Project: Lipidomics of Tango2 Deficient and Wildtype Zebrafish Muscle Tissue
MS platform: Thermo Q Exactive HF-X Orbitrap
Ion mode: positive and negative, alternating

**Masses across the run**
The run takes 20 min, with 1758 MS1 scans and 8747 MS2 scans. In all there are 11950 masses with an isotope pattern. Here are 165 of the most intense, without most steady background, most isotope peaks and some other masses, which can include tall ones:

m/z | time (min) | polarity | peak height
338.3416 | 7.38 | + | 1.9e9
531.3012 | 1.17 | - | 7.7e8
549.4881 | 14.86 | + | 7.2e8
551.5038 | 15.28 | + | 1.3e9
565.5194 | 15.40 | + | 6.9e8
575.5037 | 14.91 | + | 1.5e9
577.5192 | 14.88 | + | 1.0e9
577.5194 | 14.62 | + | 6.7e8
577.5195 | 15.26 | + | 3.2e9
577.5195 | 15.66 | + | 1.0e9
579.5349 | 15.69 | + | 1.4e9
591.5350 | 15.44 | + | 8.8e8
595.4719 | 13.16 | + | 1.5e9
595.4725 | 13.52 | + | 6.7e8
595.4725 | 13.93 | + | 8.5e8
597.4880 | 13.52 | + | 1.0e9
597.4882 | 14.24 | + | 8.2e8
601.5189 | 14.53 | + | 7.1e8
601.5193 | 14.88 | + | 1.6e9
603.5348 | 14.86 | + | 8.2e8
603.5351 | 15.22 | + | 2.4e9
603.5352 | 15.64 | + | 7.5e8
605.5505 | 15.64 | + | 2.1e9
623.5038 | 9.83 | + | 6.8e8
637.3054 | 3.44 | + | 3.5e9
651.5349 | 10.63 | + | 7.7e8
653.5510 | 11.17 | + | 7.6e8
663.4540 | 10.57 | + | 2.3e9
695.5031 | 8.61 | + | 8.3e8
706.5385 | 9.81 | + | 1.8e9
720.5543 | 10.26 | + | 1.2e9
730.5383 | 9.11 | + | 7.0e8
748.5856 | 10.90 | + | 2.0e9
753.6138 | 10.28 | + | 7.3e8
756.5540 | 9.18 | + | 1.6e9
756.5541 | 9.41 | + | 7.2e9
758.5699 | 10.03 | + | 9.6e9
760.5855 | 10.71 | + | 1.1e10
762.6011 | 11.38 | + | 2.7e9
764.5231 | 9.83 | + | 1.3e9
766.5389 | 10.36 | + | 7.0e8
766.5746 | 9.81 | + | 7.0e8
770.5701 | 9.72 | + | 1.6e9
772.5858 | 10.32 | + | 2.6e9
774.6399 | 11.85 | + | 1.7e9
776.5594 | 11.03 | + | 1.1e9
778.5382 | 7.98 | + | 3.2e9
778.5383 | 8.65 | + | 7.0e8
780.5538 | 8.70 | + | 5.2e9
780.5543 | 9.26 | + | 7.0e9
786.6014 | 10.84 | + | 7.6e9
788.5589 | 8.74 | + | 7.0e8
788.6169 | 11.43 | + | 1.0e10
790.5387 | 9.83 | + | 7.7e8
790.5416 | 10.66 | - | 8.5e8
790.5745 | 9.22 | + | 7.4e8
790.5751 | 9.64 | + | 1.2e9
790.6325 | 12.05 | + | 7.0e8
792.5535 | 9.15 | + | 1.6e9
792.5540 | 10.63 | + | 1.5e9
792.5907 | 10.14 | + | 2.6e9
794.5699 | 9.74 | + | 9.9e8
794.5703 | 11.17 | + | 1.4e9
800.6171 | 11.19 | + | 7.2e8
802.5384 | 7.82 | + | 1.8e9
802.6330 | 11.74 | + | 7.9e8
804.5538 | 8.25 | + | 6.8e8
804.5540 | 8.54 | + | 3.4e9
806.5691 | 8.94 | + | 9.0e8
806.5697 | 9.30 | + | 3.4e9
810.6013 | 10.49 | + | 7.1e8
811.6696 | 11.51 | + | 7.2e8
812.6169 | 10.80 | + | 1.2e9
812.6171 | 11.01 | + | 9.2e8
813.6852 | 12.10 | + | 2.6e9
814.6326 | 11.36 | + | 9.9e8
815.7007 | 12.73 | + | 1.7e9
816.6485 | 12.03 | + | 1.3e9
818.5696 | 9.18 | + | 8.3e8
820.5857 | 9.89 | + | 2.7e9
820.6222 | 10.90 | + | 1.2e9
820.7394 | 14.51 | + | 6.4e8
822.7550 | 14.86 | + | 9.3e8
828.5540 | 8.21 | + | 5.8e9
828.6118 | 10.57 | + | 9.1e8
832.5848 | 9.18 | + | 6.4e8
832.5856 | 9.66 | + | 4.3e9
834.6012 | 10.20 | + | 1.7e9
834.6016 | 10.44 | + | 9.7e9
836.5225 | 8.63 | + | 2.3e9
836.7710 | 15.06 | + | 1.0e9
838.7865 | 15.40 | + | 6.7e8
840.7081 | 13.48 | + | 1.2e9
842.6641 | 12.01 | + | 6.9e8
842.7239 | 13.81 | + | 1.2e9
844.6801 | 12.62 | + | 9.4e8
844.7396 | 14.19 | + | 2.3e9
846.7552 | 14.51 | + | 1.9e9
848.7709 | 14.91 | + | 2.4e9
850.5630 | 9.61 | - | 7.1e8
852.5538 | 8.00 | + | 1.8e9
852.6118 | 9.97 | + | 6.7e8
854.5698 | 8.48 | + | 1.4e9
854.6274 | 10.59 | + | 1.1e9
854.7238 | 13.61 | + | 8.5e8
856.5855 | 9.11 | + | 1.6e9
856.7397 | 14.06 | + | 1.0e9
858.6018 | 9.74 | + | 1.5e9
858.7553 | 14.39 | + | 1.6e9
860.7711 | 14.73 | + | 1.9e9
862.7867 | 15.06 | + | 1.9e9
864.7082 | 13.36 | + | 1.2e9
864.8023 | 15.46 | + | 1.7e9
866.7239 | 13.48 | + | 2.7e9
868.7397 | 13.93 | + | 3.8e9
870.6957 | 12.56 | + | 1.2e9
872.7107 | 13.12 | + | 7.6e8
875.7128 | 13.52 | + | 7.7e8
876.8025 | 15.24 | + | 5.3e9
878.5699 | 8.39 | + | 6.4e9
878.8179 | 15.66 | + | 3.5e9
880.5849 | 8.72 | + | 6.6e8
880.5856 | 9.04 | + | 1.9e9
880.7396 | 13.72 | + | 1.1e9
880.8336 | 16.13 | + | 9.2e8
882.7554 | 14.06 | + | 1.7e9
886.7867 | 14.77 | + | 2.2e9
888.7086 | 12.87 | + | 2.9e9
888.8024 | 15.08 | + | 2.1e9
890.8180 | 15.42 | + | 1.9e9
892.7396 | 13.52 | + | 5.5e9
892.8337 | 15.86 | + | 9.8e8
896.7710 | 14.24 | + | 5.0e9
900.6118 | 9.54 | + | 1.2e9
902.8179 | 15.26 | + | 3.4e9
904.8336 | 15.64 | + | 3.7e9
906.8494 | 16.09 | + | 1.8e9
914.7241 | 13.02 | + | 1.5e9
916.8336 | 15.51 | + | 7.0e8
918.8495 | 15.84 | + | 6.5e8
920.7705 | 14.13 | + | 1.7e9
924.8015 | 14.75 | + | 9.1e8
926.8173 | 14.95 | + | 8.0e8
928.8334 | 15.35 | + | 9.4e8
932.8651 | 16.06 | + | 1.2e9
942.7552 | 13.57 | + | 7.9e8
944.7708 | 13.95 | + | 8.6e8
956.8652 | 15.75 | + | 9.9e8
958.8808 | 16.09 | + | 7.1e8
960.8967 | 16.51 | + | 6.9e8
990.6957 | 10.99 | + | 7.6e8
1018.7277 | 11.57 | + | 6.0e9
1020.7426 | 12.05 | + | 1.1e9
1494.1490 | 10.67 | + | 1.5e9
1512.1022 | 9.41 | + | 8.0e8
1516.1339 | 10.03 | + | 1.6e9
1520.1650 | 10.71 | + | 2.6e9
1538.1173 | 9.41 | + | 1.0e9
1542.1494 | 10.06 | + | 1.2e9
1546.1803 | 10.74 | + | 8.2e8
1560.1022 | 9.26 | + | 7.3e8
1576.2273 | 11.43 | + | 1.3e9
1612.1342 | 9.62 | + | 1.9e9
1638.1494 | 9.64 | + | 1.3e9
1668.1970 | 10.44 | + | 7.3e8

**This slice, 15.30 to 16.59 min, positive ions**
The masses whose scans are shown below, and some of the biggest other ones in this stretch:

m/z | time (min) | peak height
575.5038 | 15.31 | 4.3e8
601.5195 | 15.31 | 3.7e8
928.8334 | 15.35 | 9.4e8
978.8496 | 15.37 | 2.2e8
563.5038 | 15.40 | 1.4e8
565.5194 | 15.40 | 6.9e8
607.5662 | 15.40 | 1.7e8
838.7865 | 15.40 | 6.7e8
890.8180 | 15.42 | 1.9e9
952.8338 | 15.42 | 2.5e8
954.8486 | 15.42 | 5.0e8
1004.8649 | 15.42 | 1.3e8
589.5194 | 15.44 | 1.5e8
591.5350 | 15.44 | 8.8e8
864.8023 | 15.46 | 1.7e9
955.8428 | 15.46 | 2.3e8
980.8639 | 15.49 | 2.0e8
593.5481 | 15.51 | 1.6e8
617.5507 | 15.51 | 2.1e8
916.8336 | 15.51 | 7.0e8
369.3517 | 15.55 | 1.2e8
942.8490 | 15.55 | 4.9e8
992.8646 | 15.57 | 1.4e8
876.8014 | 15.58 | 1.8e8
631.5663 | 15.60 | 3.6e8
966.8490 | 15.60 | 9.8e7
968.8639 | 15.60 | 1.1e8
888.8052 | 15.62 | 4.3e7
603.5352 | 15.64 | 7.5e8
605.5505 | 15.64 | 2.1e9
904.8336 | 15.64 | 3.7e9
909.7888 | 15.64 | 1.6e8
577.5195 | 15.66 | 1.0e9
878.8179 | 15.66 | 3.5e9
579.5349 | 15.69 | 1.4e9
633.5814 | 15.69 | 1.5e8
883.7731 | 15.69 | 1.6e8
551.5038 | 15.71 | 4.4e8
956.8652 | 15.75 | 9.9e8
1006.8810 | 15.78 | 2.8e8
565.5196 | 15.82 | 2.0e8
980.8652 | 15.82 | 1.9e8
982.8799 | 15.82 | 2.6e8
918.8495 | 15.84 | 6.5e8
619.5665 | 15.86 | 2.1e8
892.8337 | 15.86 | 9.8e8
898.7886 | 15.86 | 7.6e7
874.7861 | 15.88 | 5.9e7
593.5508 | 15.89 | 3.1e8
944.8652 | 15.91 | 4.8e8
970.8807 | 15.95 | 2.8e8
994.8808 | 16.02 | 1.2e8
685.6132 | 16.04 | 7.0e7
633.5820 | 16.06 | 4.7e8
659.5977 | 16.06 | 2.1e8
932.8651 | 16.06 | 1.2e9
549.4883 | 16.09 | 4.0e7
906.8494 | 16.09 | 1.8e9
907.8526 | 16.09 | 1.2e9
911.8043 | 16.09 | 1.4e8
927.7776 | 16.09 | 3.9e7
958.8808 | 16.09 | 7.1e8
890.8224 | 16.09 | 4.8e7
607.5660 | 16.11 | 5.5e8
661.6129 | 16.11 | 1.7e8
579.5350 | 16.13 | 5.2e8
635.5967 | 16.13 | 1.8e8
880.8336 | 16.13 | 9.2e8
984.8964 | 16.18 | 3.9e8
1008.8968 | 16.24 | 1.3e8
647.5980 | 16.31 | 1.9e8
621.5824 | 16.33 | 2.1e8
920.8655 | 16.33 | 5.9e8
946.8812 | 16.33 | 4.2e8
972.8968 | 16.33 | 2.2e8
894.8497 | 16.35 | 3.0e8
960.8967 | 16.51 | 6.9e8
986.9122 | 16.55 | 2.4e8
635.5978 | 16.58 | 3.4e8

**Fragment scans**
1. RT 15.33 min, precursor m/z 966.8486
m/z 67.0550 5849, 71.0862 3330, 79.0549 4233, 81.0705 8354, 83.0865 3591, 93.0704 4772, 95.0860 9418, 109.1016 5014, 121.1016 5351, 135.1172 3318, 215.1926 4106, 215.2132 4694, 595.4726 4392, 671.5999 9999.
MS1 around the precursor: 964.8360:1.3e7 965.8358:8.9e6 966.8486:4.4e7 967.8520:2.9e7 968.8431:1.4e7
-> Level 3: TG 59:6 | C62H108O6 | [M+NH4]+.
Peaks: 671.5999 C44H79O4+; 595.4726 C39H63O4+; 135.1172 C10H15+; 121.1016 C9H13+; 109.1016 C8H13+; 95.0860 C7H11+; 93.0704 C7H9+; 83.0865 C6H11+; 81.0705 C6H9+; 79.0549 C6H7+; 71.0862 C5H11+; 67.0550 C5H7+

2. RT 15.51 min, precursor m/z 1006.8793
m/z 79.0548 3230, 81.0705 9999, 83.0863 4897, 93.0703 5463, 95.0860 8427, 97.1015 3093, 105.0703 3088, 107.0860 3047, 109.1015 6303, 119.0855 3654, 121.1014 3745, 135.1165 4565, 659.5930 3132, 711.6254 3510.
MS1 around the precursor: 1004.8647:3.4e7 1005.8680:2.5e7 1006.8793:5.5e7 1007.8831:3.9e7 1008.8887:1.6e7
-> Likely formula C65H112O6 ([M+NH4]+, ion C65H116NO6+).
Peaks: 135.1165 C10H15+; 121.1014 C9H13+; 119.0855 C9H11+; 109.1015 C8H13+; 107.0860 C8H11+; 105.0703 C8H9+; 97.1015 C7H13+; 95.0860 C7H11+; 93.0703 C7H9+; 83.0863 C6H11+; 81.0705 C6H9+; 79.0548 C6H7+

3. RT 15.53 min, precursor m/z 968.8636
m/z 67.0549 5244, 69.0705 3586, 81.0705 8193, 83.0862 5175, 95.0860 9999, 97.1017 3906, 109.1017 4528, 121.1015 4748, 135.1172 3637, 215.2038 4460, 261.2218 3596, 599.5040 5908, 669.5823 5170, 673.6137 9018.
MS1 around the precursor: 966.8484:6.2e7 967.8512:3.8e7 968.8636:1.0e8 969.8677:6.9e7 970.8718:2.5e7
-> Level 3: TG 59:5 | C62H110O6 | [M+NH4]+.
Peaks: 673.6137 C44H81O4+; 669.5823 C44H77O4+; 599.5040 C39H67O4+; 261.2218 C18H29O+; 135.1172 C10H15+; 121.1015 C9H13+; 109.1017 C8H13+; 97.1017 C7H13+; 95.0860 C7H11+; 83.0862 C6H11+; 81.0705 C6H9+; 69.0705 C5H9+; 67.0549 C5H7+

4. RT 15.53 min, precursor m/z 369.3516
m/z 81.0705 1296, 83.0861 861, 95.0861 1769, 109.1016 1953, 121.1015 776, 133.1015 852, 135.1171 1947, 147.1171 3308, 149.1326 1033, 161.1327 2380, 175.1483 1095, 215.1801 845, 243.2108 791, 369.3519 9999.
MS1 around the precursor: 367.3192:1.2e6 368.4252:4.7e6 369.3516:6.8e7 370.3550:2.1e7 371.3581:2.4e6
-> Composition C27H45+; not identified further.
Peaks: 369.3519 C27H45+ (precursor); 243.2108 C18H27+; 215.1801 C16H23+; 175.1483 C13H19+; 161.1327 C12H17+; 149.1326 C11H17+; 147.1171 C11H15+; 135.1171 C10H15+; 133.1015 C10H13+; 121.1015 C9H13+; 109.1016 C8H13+; 95.0861 C7H11+; 83.0861 C6H11+; 81.0705 C6H9+

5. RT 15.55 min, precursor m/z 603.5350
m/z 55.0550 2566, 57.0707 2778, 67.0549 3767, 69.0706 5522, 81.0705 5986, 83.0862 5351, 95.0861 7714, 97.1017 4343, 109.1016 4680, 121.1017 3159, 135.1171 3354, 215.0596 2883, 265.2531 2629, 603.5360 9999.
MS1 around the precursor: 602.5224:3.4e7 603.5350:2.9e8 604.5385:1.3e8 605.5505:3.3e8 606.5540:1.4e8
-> Composition C39H71O4+; not identified further. Likely class: Glycerolipids.
Peaks: 603.5360 C39H71O4+ (precursor); 265.2531 C18H33O+; 135.1171 C10H15+; 121.1017 C9H13+; 109.1016 C8H13+; 97.1017 C7H13+; 95.0861 C7H11+; 83.0862 C6H11+; 81.0705 C6H9+; 69.0706 C5H9+; 67.0549 C5H7+; 57.0707 C4H9+; 55.0550 C4H7+

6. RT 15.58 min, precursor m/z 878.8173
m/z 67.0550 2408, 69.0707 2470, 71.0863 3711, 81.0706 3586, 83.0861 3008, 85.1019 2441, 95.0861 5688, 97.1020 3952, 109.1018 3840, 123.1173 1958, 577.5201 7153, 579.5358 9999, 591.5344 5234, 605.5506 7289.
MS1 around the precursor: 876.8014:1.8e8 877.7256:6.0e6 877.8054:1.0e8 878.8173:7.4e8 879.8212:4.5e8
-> [M+NH4]+ of TG 52:1, C55H104O6 (rule-based lipid annotation).
Peaks: 579.5358 C37H71O4+; 577.5201 C37H69O4+; 123.1173 C9H15+; 109.1018 C8H13+; 97.1020 C7H13+; 95.0861 C7H11+; 85.1019 C6H13+; 83.0861 C6H11+; 81.0706 C6H9+; 71.0863 C5H11+; 69.0707 C5H9+; 67.0550 C5H7+

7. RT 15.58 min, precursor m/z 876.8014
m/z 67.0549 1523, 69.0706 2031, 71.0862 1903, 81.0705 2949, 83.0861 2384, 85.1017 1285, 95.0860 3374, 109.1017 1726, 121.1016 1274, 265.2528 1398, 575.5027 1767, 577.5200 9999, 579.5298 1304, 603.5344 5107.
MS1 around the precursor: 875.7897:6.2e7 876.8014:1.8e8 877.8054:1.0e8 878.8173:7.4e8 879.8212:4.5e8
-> Lipid: TG 52:2 (C55H102O6, [M+NH4]+).
Peaks: 577.5200 C37H69O4+; 265.2528 C18H33O+; 121.1016 C9H13+; 109.1017 C8H13+; 95.0860 C7H11+; 85.1017 C6H13+; 83.0861 C6H11+; 81.0705 C6H9+; 71.0862 C5H11+; 69.0706 C5H9+; 67.0549 C5H7+

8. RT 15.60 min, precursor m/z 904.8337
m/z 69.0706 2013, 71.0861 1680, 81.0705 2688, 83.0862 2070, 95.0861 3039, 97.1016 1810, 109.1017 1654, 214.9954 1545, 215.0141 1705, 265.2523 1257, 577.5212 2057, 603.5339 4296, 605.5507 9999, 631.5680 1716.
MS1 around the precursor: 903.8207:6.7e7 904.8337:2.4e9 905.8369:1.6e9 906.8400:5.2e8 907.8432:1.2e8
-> Level 3: TG 54:2 | C57H106O6 | [M+NH4]+.
Peaks: 631.5680 C41H75O4+; 577.5212 C37H69O4+; 109.1017 C8H13+; 97.1016 C7H13+; 95.0861 C7H11+; 83.0862 C6H11+; 81.0705 C6H9+; 71.0861 C5H11+; 69.0706 C5H9+

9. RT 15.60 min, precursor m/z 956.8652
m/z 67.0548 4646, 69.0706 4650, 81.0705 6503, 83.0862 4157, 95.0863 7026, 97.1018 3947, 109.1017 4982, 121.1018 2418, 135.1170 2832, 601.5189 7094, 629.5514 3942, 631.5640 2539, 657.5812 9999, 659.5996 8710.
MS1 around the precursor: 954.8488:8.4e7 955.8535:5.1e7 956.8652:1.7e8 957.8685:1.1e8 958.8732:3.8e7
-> Lipid: TG 58:4 (C61H110O6, [M+NH4]+). Only the total of carbons and double bonds is known.
Peaks: 659.5996 C43H79O4+; 629.5514 C41H73O4+; 135.1170 C10H15+; 121.1018 C9H13+; 109.1017 C8H13+; 97.1018 C7H13+; 95.0863 C7H11+; 83.0862 C6H11+; 81.0705 C6H9+; 69.0706 C5H9+; 67.0548 C5H7+

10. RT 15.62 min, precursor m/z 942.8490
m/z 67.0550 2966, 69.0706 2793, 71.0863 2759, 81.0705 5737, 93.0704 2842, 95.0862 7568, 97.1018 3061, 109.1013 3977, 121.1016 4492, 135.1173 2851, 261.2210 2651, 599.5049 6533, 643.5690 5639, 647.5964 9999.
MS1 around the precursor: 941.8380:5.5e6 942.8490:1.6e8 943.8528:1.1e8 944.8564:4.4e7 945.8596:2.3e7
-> [M+NH4]+ of TG 57:4, C60H108O6 (rule-based lipid annotation).
Peaks: 643.5690 C42H75O4+; 599.5049 C39H67O4+; 135.1173 C10H15+; 121.1016 C9H13+; 109.1013 C8H13+; 97.1018 C7H13+; 95.0862 C7H11+; 93.0704 C7H9+; 81.0705 C6H9+; 71.0863 C5H11+; 69.0706 C5H9+; 67.0550 C5H7+

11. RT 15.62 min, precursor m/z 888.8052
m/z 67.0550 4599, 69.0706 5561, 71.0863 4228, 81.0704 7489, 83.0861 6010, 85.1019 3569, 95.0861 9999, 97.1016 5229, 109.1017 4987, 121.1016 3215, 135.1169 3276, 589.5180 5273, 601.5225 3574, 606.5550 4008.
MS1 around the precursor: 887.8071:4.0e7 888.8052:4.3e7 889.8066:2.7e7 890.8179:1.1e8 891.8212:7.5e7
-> [M+NH4]+ of TG 53:3, C56H102O6 (rule-based lipid annotation).
Peaks: 601.5225 C39H69O4+; 135.1169 C10H15+; 121.1016 C9H13+; 109.1017 C8H13+; 97.1016 C7H13+; 95.0861 C7H11+; 85.1019 C6H13+; 83.0861 C6H11+; 81.0704 C6H9+; 71.0863 C5H11+; 69.0706 C5H9+; 67.0550 C5H7+

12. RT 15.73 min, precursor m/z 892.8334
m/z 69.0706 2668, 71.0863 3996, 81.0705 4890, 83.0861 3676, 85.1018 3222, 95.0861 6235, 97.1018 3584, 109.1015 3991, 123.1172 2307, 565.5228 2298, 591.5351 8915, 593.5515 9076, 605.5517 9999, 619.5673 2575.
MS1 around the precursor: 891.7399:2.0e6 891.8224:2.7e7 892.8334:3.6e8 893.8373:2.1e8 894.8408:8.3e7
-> triacylglycerol; TG 53:1; C56H106O6; [M+NH4]+.
Peaks: 619.5673 C40H75O4+; 605.5517 C39H73O4+; 593.5515 C38H73O4+; 565.5228 C36H69O4+; 123.1172 C9H15+; 109.1015 C8H13+; 97.1018 C7H13+; 95.0861 C7H11+; 85.1018 C6H13+; 83.0861 C6H11+; 81.0705 C6H9+; 71.0863 C5H11+; 69.0706 C5H9+

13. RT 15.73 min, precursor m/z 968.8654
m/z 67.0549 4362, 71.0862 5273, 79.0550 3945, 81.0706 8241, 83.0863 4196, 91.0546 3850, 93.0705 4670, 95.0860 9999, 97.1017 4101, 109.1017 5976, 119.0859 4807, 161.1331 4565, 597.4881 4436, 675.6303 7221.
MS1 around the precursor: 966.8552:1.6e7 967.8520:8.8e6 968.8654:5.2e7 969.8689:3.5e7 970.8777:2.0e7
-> Likely formula C62H110O6 ([M+NH4]+, ion C62H114NO6+).
Peaks: 675.6303 C44H83O4+; 161.1331 C12H17+; 119.0859 C9H11+; 109.1017 C8H13+; 97.1017 C7H13+; 95.0860 C7H11+; 93.0705 C7H9+; 91.0546 C7H7+; 83.0863 C6H11+; 81.0706 C6H9+; 79.0550 C6H7+; 71.0862 C5H11+; 67.0549 C5H7+

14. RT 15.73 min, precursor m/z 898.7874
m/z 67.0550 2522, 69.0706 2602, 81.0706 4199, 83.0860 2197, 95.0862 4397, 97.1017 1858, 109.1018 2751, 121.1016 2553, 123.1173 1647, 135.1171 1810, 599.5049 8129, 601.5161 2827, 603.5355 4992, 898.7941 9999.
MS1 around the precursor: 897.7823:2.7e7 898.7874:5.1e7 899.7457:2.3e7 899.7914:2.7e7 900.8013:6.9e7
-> Ion formula probably C57H104NO6+.
Peaks: 898.7941 C57H104NO6+ (precursor); 603.5355 C39H71O4+; 599.5049 C39H67O4+; 135.1171 C10H15+; 123.1173 C9H15+; 121.1016 C9H13+; 109.1018 C8H13+; 97.1017 C7H13+; 95.0862 C7H11+; 83.0860 C6H11+; 81.0706 C6H9+; 69.0706 C5H9+; 67.0550 C5H7+

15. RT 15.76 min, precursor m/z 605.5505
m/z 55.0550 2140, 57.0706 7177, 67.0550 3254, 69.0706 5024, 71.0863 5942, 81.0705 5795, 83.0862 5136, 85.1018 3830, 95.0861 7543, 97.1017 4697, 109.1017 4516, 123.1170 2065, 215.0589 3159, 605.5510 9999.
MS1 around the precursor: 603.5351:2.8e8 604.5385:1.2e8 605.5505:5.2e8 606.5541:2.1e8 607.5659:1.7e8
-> Composition C39H73O4+; not identified further. Likely class: Glycerolipids.
Peaks: 605.5510 C39H73O4+ (precursor); 123.1170 C9H15+; 109.1017 C8H13+; 97.1017 C7H13+; 95.0861 C7H11+; 85.1018 C6H13+; 83.0862 C6H11+; 81.0705 C6H9+; 71.0863 C5H11+; 69.0706 C5H9+; 67.0550 C5H7+; 57.0706 C4H9+; 55.0550 C4H7+

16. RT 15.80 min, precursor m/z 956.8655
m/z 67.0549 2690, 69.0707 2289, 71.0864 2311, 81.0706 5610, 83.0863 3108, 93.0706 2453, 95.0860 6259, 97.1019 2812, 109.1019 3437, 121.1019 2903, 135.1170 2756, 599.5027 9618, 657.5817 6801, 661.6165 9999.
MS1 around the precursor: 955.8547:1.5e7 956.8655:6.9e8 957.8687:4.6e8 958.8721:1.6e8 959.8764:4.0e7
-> Lipid: TG 58:4 (C61H110O6, [M+NH4]+).
Peaks: 661.6165 C43H81O4+; 135.1170 C10H15+; 121.1019 C9H13+; 109.1019 C8H13+; 97.1019 C7H13+; 95.0860 C7H11+; 93.0706 C7H9+; 83.0863 C6H11+; 81.0706 C6H9+; 71.0864 C5H11+; 69.0707 C5H9+; 67.0549 C5H7+

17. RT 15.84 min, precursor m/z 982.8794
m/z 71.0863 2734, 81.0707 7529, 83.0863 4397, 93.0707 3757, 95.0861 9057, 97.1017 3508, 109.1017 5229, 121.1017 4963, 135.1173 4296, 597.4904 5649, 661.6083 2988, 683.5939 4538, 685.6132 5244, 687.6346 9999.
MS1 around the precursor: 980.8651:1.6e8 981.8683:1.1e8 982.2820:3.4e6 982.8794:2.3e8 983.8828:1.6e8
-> Composition C63H116NO6+; not identified further.
Peaks: 597.4904 C39H65O4+; 135.1173 C10H15+; 121.1017 C9H13+; 109.1017 C8H13+; 97.1017 C7H13+; 95.0861 C7H11+; 93.0707 C7H9+; 83.0863 C6H11+; 81.0707 C6H9+; 71.0863 C5H11+

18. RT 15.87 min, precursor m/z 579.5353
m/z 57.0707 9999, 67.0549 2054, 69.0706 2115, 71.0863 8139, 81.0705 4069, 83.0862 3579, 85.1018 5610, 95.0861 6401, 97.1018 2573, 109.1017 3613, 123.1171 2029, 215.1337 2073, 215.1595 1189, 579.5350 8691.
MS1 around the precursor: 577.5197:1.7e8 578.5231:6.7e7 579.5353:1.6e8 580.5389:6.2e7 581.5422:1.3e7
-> This mass peaks at the same time as that of scan 6, which has this ion among its fragments, so it may be a piece broken off in the ion source. Without that clue: Composition C37H71O4+; not identified further.
Peaks: 579.5350 C37H71O4+ (precursor); 123.1171 C9H15+; 109.1017 C8H13+; 97.1018 C7H13+; 95.0861 C7H11+; 85.1018 C6H13+; 83.0862 C6H11+; 81.0705 C6H9+; 71.0863 C5H11+; 69.0706 C5H9+; 67.0549 C5H7+; 57.0707 C4H9+

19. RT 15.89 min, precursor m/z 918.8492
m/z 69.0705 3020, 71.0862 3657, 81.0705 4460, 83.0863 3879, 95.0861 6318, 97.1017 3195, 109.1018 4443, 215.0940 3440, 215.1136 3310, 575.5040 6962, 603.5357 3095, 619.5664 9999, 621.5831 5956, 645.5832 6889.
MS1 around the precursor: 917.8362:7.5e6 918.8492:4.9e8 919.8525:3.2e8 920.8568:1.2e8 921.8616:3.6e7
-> Level 3: TG 55:2 | C58H108O6 | [M+NH4]+.
Peaks: 645.5832 C42H77O4+; 621.5831 C40H77O4+; 603.5357 C39H71O4+; 575.5040 C37H67O4+; 109.1018 C8H13+; 97.1017 C7H13+; 95.0861 C7H11+; 83.0863 C6H11+; 81.0705 C6H9+; 71.0862 C5H11+; 69.0705 C5H9+

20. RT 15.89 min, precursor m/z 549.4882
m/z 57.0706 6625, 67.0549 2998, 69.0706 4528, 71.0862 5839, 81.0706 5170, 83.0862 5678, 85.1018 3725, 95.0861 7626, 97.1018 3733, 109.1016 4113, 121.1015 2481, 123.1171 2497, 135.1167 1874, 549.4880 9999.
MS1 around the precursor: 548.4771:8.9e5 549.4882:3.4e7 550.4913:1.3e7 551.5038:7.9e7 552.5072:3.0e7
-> Likely formula C35H66O5 ([M+H-H2O]+, ion C35H65O4+).
Peaks: 549.4880 C35H65O4+ (precursor); 135.1167 C10H15+; 123.1171 C9H15+; 121.1015 C9H13+; 109.1016 C8H13+; 97.1018 C7H13+; 95.0861 C7H11+; 85.1018 C6H13+; 83.0862 C6H11+; 81.0706 C6H9+; 71.0862 C5H11+; 69.0706 C5H9+; 67.0549 C5H7+; 57.0706 C4H9+

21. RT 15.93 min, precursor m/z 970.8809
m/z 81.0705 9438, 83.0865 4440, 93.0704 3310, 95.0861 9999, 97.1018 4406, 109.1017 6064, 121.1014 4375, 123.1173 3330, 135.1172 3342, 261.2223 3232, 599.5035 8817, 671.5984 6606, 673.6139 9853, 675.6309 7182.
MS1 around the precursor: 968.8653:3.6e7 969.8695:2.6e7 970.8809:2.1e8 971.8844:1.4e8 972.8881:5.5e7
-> [M+NH4]+ of TG 59:4, C62H112O6 (rule-based lipid annotation).
Peaks: 675.6309 C44H83O4+; 673.6139 C44H81O4+; 671.5984 C44H79O4+; 261.2223 C18H29O+; 135.1172 C10H15+; 123.1173 C9H15+; 121.1014 C9H13+; 109.1017 C8H13+; 97.1018 C7H13+; 95.0861 C7H11+; 93.0704 C7H9+; 83.0865 C6H11+; 81.0705 C6H9+

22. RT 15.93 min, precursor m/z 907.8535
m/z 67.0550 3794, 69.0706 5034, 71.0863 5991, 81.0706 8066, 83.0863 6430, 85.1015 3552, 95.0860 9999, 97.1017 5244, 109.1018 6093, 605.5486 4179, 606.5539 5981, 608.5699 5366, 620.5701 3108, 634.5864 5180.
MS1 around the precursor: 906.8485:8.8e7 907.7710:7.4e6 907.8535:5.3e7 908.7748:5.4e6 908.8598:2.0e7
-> Ion formula probably C57H112NO6+.

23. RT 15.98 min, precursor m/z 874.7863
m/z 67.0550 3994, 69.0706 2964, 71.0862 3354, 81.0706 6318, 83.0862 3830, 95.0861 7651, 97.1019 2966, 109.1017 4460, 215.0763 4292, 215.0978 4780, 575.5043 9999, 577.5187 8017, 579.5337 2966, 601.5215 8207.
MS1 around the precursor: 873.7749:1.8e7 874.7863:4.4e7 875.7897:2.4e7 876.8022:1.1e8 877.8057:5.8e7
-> [M+NH4]+ of TG 52:3, C55H100O6 (rule-based lipid annotation).
Peaks: 601.5215 C39H69O4+; 575.5043 C37H67O4+; 109.1017 C8H13+; 97.1019 C7H13+; 95.0861 C7H11+; 83.0862 C6H11+; 81.0706 C6H9+; 71.0862 C5H11+; 69.0706 C5H9+; 67.0550 C5H7+

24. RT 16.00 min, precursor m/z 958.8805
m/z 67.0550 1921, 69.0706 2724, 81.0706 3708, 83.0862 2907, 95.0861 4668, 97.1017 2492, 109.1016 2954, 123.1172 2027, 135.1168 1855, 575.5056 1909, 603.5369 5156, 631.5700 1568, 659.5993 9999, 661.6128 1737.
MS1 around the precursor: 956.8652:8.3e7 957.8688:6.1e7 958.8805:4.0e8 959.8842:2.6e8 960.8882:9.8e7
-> [M+NH4]+ of TG 58:3, C61H112O6 (rule-based lipid annotation). Sum composition; the individual chains are not resolved.
Peaks: 659.5993 C43H79O4+; 631.5700 C41H75O4+; 603.5369 C39H71O4+; 575.5056 C37H67O4+; 135.1168 C10H15+; 123.1172 C9H15+; 109.1016 C8H13+; 97.1017 C7H13+; 95.0861 C7H11+; 83.0862 C6H11+; 81.0706 C6H9+; 69.0706 C5H9+; 67.0550 C5H7+

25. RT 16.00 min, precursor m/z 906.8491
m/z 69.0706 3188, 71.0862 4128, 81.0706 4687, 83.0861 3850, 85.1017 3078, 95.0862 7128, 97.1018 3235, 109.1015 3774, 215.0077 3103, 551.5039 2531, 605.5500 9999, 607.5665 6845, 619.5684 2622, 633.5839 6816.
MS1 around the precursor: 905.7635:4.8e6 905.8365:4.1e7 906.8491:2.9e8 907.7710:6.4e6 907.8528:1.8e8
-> Lipid: TG 54:1 (C57H108O6, [M+NH4]+).
Peaks: 633.5839 C41H77O4+; 619.5684 C40H75O4+; 607.5665 C39H75O4+; 551.5039 C35H67O4+; 109.1015 C8H13+; 97.1018 C7H13+; 95.0862 C7H11+; 85.1017 C6H13+; 83.0861 C6H11+; 81.0706 C6H9+; 71.0862 C5H11+; 69.0706 C5H9+

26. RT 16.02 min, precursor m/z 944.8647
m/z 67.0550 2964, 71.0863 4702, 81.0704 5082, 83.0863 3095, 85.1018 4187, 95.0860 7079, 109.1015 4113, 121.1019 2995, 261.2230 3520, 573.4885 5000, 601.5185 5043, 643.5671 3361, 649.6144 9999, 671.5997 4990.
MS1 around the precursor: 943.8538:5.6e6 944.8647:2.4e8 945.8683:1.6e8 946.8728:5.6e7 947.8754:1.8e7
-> triacylglycerol; TG 57:3; C60H110O6; [M+NH4]+.
Peaks: 671.5997 C44H79O4+; 649.6144 C42H81O4+; 643.5671 C42H75O4+; 573.4885 C37H65O4+; 261.2230 C18H29O+; 121.1019 C9H13+; 109.1015 C8H13+; 95.0860 C7H11+; 85.1018 C6H13+; 83.0863 C6H11+; 81.0704 C6H9+; 71.0863 C5H11+; 67.0550 C5H7+

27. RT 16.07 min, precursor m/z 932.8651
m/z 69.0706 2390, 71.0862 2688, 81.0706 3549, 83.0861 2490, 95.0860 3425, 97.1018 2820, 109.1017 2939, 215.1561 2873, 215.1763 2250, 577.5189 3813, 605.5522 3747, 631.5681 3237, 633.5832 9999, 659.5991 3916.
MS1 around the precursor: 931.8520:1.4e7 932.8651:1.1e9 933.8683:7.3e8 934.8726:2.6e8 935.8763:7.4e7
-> Level 3: TG 56:2 | C59H110O6 | [M+NH4]+.
Peaks: 659.5991 C43H79O4+; 633.5832 C41H77O4+; 631.5681 C41H75O4+; 605.5522 C39H73O4+; 109.1017 C8H13+; 97.1018 C7H13+; 95.0860 C7H11+; 83.0861 C6H11+; 81.0706 C6H9+; 71.0862 C5H11+; 69.0706 C5H9+

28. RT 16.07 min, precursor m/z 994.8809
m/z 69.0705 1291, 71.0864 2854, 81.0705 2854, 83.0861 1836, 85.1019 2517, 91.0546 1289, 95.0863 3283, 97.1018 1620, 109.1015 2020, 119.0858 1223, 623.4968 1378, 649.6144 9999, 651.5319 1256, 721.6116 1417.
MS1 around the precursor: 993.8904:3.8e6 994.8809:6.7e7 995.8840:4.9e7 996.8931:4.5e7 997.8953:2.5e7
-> Likely formula C64H112O6 ([M+NH4]+, ion C64H116NO6+).
Peaks: 649.6144 C42H81O4+; 119.0858 C9H11+; 109.1015 C8H13+; 97.1018 C7H13+; 95.0863 C7H11+; 91.0546 C7H7+; 85.1019 C6H13+; 83.0861 C6H11+; 81.0705 C6H9+; 71.0864 C5H11+; 69.0705 C5H9+

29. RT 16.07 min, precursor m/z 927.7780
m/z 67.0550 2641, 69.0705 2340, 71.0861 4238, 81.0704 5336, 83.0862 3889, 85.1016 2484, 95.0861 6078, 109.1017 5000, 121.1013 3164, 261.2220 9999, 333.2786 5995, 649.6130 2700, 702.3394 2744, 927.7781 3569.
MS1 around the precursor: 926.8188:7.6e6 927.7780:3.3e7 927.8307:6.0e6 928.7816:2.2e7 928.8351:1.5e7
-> Elutes with scan 25, and together they fit one molecule, C57H108O6, as [M+NH4]+ there and [M+K]+ here. The ion is then C57H108KO6+.
Peaks: 927.7781 C57H108KO6+ (precursor); 261.2220 C18H29O+; 121.1013 C9H13+; 109.1017 C8H13+; 95.0861 C7H11+; 85.1016 C6H13+; 83.0862 C6H11+; 81.0704 C6H9+; 71.0861 C5H11+; 69.0705 C5H9+; 67.0550 C5H7+

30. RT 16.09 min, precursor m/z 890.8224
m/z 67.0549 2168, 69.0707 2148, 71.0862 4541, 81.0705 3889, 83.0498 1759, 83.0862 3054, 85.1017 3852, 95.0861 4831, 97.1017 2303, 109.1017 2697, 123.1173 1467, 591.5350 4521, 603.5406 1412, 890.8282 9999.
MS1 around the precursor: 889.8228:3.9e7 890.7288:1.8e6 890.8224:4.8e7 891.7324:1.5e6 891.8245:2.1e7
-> By mass alone: 123.1173 C9H15+, 109.1017 C8H13+, 97.1017 C7H13+, 95.0861 C7H11+, 85.1017 C6H13+, 83.0862 C6H11+, 83.0498 C5H7O+, 81.0705 C6H9+, 71.0862 C5H11+, 69.0707 C5H9+, 67.0549 C5H7+.

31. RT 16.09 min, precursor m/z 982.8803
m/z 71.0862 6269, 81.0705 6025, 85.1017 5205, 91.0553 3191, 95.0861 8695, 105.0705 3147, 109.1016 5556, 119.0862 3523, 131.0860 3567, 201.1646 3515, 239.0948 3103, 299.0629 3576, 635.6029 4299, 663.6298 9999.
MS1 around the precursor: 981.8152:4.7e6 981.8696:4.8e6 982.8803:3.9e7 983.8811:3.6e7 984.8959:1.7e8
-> Ion formula probably C63H116NO6+.
Peaks: 663.6298 C43H83O4+; 635.6029 C44H77NO+•; 239.0948 C15H13NO2+•; 201.1646 C15H21+; 131.0860 C10H11+; 119.0862 C9H11+; 109.1016 C8H13+; 105.0705 C8H9+; 95.0861 C7H11+; 91.0553 C7H7+; 85.1017 C6H13+; 81.0705 C6H9+; 71.0862 C5H11+

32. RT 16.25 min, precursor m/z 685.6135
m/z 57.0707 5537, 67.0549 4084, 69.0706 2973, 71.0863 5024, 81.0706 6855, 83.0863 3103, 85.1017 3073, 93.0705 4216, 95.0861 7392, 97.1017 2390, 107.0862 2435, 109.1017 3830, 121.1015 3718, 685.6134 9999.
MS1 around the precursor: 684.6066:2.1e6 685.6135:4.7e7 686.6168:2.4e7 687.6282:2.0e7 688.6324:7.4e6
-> Ion formula probably C45H81O4+.
Peaks: 685.6134 C45H81O4+ (precursor); 121.1015 C9H13+; 109.1017 C8H13+; 107.0862 C8H11+; 97.1017 C7H13+; 95.0861 C7H11+; 93.0705 C7H9+; 85.1017 C6H13+; 83.0863 C6H11+; 81.0706 C6H9+; 71.0863 C5H11+; 69.0706 C5H9+; 67.0549 C5H7+; 57.0707 C4H9+

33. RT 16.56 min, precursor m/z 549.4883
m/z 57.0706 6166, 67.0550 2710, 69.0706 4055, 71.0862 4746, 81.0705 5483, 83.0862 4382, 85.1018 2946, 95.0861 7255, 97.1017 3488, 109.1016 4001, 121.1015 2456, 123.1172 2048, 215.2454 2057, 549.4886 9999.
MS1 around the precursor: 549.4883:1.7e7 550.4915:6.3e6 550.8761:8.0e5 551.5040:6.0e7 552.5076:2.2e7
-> Likely formula C35H66O5 ([M+H-H2O]+, ion C35H65O4+).
Peaks: 549.4886 C35H65O4+ (precursor); 123.1172 C9H15+; 121.1015 C9H13+; 109.1016 C8H13+; 97.1017 C7H13+; 95.0861 C7H11+; 85.1018 C6H13+; 83.0862 C6H11+; 81.0705 C6H9+; 71.0862 C5H11+; 69.0706 C5H9+; 67.0550 C5H7+; 57.0706 C4H9+

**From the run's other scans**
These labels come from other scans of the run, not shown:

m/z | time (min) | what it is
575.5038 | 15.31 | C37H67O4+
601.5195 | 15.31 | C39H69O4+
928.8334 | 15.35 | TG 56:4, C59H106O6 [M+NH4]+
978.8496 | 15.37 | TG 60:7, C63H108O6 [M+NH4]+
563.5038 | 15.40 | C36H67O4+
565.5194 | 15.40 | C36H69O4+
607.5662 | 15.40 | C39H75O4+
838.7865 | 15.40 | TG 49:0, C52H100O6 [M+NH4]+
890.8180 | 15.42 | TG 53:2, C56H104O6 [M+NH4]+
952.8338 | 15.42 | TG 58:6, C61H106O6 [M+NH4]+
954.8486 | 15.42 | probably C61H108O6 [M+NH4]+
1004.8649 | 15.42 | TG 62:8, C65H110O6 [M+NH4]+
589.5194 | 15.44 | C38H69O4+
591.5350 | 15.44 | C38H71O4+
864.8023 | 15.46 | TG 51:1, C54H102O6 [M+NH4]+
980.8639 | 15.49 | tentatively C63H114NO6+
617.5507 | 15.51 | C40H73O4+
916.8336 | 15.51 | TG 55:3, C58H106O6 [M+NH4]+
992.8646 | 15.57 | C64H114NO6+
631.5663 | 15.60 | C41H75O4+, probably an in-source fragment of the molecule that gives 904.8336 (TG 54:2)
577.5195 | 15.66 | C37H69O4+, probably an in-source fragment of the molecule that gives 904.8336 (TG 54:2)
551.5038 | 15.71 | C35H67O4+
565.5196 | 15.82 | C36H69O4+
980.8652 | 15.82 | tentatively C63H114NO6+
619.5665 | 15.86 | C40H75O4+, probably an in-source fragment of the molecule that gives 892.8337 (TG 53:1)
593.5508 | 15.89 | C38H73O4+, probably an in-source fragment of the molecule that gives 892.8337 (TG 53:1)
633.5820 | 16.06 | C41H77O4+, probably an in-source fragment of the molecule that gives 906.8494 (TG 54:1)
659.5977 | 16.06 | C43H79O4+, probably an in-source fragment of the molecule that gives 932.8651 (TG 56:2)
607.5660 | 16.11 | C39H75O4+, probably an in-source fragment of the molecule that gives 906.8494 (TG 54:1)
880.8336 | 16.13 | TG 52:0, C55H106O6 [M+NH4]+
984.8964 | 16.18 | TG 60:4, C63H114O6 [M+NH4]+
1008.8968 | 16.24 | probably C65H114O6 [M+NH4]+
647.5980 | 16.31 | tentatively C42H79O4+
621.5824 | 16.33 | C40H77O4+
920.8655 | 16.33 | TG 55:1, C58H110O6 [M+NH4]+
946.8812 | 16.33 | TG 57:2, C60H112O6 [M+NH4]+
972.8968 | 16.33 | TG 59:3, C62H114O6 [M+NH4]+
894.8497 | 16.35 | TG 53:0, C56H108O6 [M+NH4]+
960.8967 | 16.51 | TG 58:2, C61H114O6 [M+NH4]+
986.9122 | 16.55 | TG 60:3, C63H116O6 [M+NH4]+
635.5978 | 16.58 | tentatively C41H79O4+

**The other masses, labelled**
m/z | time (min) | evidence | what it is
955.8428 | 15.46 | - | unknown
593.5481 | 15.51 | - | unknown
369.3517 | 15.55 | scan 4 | C27H45+
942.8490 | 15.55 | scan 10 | TG 57:4, C60H108O6 [M+NH4]+
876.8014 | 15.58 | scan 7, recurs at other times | TG 52:2, C55H102O6 [M+NH4]+ (perhaps background, or a peak's tail)
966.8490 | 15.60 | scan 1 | TG 59:6, C62H108O6 [M+NH4]+
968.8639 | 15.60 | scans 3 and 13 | TG 59:5, C62H110O6 [M+NH4]+
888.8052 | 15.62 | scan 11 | TG 53:3, C56H102O6 [M+NH4]+
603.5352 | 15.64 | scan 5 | C39H71O4+
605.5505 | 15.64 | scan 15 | C39H73O4+
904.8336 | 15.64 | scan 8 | TG 54:2, C57H106O6 [M+NH4]+
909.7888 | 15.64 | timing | probably [M+Na]+ of the molecule that gives 904.8336 (TG 54:2)
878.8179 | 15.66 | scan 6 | TG 52:1, C55H104O6 [M+NH4]+
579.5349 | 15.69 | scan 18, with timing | C37H71O4+, probably an in-source fragment of the molecule that gives 878.8179 (TG 52:1)
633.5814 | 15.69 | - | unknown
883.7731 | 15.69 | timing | probably [M+Na]+ of the molecule that gives 878.8179 (TG 52:1)
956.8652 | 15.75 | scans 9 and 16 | TG 58:4, C61H110O6 [M+NH4]+
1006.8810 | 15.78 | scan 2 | probably C65H112O6 [M+NH4]+
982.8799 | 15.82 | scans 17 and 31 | C63H116NO6+
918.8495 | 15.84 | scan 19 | TG 55:2, C58H108O6 [M+NH4]+
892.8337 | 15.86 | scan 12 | TG 53:1, C56H106O6 [M+NH4]+
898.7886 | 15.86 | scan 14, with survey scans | probably an isotope peak of 897.7878, and not the ion that its scan alone suggests
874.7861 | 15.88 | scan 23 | TG 52:3, C55H100O6 [M+NH4]+
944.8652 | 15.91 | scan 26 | TG 57:3, C60H110O6 [M+NH4]+
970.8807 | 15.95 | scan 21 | TG 59:4, C62H112O6 [M+NH4]+
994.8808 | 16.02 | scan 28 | probably C64H112O6 [M+NH4]+
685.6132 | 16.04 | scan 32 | tentatively C45H81O4+
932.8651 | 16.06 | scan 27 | TG 56:2, C59H110O6 [M+NH4]+
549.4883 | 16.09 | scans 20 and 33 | probably C35H66O5 [M+H-H2O]+
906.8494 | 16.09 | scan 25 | TG 54:1, C57H108O6 [M+NH4]+
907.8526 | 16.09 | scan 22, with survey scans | probably an isotope peak of 906.8494
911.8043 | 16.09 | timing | probably [M+Na]+ of the molecule that gives 906.8494 (TG 54:1)
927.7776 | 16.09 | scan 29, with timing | probably [M+K]+ of the molecule that gives 906.8494 (TG 54:1)
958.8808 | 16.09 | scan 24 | TG 58:3, C61H112O6 [M+NH4]+
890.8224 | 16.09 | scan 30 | unknown
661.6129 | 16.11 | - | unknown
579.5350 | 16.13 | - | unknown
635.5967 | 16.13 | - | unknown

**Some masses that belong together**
- At 15.64 min, 4 masses probably come from one molecule, TG 54:2 (C57H106O6): 904.8336 [M+NH4]+, 909.7888 [M+Na]+, 577.5195 fragment and 631.5663 fragment.
- At 15.66 min, 3 masses probably come from one molecule, TG 52:1 (C55H104O6): 878.8179 [M+NH4]+, 883.7731 [M+Na]+ and 579.5349 fragment.
- At 15.86 min, 3 masses probably come from one molecule, TG 53:1 (C56H106O6): 892.8337 [M+NH4]+, 593.5508 fragment and 619.5665 fragment.
- At 16.06 min, 2 masses probably come from one molecule, TG 56:2 (C59H110O6): 932.8651 [M+NH4]+ and 659.5977 fragment.
- At 16.09 min, 5 masses probably come from one molecule, TG 54:1 (C57H108O6): 906.8494 [M+NH4]+, 911.8043 [M+Na]+, 927.7776 [M+K]+, 607.5660 fragment and 633.5820 fragment.